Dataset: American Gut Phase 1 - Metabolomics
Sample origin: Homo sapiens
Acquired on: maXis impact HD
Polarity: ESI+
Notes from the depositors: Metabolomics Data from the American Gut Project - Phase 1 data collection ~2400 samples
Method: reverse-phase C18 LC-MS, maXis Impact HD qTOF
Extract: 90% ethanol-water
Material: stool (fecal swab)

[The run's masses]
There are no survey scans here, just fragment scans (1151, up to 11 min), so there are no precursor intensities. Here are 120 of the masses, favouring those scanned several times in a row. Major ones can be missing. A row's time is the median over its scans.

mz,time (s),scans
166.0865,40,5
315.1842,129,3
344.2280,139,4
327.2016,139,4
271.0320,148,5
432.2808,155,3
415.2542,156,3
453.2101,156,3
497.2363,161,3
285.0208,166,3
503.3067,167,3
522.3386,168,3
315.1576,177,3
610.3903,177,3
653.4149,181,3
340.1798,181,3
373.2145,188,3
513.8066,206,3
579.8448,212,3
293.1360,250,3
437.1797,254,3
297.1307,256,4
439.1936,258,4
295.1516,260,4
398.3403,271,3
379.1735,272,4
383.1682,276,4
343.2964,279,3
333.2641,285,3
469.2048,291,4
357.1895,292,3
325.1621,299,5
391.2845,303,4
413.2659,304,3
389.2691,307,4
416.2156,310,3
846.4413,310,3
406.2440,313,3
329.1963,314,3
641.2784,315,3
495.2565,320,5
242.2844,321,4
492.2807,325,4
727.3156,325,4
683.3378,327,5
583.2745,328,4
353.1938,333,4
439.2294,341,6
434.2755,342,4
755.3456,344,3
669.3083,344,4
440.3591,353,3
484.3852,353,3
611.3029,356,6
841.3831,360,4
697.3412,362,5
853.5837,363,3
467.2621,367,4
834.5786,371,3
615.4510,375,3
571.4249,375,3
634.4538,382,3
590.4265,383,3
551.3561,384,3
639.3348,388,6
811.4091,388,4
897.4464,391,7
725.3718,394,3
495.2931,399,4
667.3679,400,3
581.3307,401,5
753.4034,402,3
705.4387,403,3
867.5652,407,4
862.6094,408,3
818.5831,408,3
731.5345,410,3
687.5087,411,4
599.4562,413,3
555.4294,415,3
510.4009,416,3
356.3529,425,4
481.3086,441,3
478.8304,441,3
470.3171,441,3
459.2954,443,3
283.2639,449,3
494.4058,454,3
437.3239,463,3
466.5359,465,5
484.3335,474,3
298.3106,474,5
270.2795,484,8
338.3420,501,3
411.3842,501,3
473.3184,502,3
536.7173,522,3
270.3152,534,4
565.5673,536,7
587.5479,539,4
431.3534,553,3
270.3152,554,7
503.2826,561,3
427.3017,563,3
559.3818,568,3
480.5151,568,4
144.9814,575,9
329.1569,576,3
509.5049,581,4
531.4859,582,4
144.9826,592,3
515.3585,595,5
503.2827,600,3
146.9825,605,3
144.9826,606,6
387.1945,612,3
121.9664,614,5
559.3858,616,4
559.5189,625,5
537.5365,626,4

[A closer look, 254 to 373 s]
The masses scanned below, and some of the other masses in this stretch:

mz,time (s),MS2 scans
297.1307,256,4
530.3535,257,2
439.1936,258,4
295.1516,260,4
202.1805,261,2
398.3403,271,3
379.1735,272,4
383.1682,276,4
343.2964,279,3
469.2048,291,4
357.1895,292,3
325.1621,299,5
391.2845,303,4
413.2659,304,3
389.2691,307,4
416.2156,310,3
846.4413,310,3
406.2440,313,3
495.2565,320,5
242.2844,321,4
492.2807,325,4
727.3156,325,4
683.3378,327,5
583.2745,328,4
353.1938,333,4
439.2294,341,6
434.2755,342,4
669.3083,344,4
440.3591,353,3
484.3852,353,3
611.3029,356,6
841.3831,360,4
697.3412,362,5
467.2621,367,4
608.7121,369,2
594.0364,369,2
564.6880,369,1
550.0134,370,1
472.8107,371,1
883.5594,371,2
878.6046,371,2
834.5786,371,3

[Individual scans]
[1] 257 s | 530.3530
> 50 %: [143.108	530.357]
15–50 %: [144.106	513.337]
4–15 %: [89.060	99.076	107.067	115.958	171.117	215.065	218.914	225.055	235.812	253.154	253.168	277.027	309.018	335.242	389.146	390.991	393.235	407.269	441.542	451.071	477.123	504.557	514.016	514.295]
Fragments with one fitting formula: 171.117 C13H15+, 89.060 C4H9O2+. No confident formula. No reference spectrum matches.

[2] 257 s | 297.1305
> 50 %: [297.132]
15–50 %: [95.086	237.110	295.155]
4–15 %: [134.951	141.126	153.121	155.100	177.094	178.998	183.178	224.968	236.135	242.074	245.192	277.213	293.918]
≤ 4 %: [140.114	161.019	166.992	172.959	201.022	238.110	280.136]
Best ion formula, uncertain: C13H22NaO6+. This scan alone may not settle the call.

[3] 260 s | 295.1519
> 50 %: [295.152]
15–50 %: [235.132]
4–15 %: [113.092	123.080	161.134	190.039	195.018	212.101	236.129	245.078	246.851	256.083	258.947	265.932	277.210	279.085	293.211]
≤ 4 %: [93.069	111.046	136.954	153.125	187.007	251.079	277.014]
The ion is C14H24NaO5+. This scan alone may not settle the call.

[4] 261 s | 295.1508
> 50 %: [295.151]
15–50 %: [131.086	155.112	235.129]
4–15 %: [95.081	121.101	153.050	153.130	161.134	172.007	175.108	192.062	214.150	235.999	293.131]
The ion is C14H24NaO5+. This scan alone may not settle the call.

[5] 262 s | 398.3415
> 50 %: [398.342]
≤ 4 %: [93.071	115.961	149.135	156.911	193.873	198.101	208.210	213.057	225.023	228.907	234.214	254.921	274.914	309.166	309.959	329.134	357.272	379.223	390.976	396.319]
The ion is C27H44NO+. This scan alone may not settle the call.

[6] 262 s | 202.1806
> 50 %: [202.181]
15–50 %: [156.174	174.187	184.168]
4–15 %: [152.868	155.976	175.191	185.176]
The ion is C11H24NO2+. This scan alone may not settle the call.

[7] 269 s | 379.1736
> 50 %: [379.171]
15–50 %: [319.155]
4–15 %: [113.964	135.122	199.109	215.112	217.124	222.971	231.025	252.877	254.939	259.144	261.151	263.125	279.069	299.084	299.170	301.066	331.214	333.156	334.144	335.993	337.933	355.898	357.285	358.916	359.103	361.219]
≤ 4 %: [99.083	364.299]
Best ion formula, uncertain: C18H28NaO7+. This scan alone may not settle the call.

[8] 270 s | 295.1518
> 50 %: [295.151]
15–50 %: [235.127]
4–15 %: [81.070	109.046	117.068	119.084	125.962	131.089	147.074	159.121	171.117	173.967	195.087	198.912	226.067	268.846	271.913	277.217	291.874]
Best ion formula, uncertain: C14H24NaO5+. This scan alone may not settle the call.

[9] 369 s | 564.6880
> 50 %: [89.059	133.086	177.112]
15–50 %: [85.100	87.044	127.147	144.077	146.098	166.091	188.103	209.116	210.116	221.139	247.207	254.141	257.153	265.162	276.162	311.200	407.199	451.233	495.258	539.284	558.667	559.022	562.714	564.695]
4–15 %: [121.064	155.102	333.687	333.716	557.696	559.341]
Fragments with one fitting formula: 133.086 C6H13O3+, 89.059 C4H9O2+, 87.044 C4H7O2+, 85.100 C6H13+. Possible markers: 133.086 (polyethylene glycol unit), 89.059 (polyethylene glycol unit). No confident formula. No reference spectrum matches.

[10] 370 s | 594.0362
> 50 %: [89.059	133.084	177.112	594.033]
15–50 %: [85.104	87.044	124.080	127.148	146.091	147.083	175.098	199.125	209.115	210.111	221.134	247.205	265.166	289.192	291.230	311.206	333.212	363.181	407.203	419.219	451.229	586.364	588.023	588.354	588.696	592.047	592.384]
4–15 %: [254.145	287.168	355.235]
Fragments with one fitting formula: 127.148 C9H19+, 89.059 C4H9O2+, 87.044 C4H7O2+. Possible markers: 89.059 (polyethylene glycol unit). No confident formula. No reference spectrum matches.

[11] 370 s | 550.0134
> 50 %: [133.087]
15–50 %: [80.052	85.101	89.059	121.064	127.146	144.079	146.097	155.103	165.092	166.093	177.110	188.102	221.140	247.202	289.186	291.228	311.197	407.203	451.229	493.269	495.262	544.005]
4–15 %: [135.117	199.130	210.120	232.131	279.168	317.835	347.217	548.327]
Fragments with one fitting formula: 146.097 C10H12N+, 135.117 C10H15+, 89.059 C4H9O2+, 85.101 C6H13+. Possible markers: 89.059 (polyethylene glycol unit). No confident formula. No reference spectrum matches.

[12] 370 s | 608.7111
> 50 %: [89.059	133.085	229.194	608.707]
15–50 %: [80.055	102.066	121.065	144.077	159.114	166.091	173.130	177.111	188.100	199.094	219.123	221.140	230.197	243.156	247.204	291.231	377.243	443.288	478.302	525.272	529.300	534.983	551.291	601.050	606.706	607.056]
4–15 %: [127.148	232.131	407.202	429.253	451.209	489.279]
Fragments with one fitting formula: 127.148 C9H19+, 121.065 C8H9O+, 89.059 C4H9O2+. Possible markers: 89.059 (polyethylene glycol unit). No confident formula. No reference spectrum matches.

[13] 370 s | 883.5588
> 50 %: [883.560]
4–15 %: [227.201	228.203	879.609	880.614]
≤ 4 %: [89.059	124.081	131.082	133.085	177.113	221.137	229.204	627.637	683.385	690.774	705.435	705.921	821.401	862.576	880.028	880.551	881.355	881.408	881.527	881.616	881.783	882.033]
[M+Na]+ of C42H84O17; a weak lead is CCCCCCCCCCCC(=O)OCCOCCOCCOCCOCCOCCOCCOCCOCCOCCOCCOCCOCCOCCOCCO or something close to it.

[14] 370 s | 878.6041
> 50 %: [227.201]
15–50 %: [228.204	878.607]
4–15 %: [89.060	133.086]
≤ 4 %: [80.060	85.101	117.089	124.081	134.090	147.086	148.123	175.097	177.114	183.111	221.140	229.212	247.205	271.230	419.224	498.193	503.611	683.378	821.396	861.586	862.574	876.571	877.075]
Appears at about the same time as scan 13, and the two masses fit one molecule, C42H84O17, as [M+Na]+ there and [M+NH4]+ here. [M+NH4]+ of C42H84O17; probably CCCCCCCCCCCC(=O)OCCOCCOCCOCCOCCOCCOCCOCCOCCOCCOCCOCCOCCOCCOCCO or a near isomer. Estimated probability 0.75. Class: Fatty Acyls.
Peak formulas, by exact mass:
89.060: C4H9O2+
133.086: C6H13O3+
227.201: C14H27O2+
878.607: precursor

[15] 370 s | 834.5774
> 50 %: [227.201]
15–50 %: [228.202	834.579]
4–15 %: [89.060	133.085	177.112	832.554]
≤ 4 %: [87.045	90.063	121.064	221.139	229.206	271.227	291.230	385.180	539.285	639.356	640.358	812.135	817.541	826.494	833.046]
[M+NH4]+ of C40H80O16; probably CCCCCCCCCCCC(=O)OCCOCCOCCOCCOCCOCCOCCOCCOCCOCCOCCOCCOCCOCCO or a near isomer. Estimated probability 0.76. Class: Fatty Acyls.
Peak formulas, by exact mass:
89.060: C4H9O2+
177.112: C8H17O4+
227.201: C14H27O2+
834.579: precursor

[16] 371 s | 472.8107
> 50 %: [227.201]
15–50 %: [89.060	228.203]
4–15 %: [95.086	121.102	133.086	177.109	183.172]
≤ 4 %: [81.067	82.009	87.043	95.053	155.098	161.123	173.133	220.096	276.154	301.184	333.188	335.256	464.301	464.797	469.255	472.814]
Fragments with one fitting formula: 121.102 C9H13+, 89.060 C4H9O2+. Possible markers: 89.060 (polyethylene glycol unit). No confident formula. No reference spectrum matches.

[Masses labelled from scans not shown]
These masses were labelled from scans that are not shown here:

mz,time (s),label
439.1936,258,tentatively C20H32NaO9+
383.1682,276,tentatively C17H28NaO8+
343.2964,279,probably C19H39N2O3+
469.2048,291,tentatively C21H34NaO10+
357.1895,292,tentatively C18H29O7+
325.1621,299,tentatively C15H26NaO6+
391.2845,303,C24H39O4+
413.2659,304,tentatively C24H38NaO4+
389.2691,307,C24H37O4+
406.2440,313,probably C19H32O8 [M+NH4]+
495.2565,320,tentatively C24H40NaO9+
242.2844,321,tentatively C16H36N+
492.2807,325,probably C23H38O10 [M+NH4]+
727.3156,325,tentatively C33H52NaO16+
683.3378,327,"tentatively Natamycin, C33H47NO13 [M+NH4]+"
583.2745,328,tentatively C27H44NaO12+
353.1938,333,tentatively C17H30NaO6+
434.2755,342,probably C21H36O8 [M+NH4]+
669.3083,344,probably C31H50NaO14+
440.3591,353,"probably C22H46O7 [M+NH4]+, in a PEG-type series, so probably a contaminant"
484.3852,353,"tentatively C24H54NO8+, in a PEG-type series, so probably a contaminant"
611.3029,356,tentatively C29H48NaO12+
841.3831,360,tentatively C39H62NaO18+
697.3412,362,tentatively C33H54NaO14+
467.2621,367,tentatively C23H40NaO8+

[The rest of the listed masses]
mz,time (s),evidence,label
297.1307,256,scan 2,tentatively C13H22NaO6+
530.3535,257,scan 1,no label
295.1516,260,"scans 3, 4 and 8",probably C14H24NaO5+
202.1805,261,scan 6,probably C11H24NO2+
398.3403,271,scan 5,probably C27H44NO+
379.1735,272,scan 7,tentatively C18H28NaO7+
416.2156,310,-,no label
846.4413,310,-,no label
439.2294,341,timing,probably [M+Na]+ of the molecule that gives 434.2755 (C21H36O8)
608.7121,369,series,"likely a PEG-type polymer or detergent, one of a series with steps of C2H4O"
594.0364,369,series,"likely a PEG-type polymer or detergent, one of a series with steps of C2H4O"
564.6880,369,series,"likely a PEG-type polymer or detergent, one of a series with steps of C2H4O"
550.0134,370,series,"likely a PEG-type polymer or detergent, one of a series with steps of C2H4O"
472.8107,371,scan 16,no label
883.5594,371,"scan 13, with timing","probably [M+Na]+ of the molecule that gives 878.6046 (C42H84O17), usually a lab contaminant"
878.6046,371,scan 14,"likely CCCCCCCCCCCC(=O)OCCOCCOCCOCCOCCOCCOCCOCCOCCOCCOCCOCCOCCOCCOCCO or an isomer, C42H84O17 [M+NH4]+, usually a lab contaminant"
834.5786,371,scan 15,"likely CCCCCCCCCCCC(=O)OCCOCCOCCOCCOCCOCCOCCOCCOCCOCCOCCOCCOCCOCCO or an isomer, C40H80O16 [M+NH4]+, usually a lab contaminant"

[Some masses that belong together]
- At 342 s, 2 masses probably come from one molecule, C21H36O8: 434.2755 [M+NH4]+ and 439.2294 [M+Na]+.
- At 371 s, 2 masses probably come from one molecule, likely CCCCCCCCCCCC(=O)OCCOCCOCCOCCOCCOCCOCCOCCOCCOCCOCCOCCOCCOCCOCCO or an isomer (C42H84O17), usually a lab contaminant: 878.6046 [M+NH4]+ and 883.5594 [M+Na]+.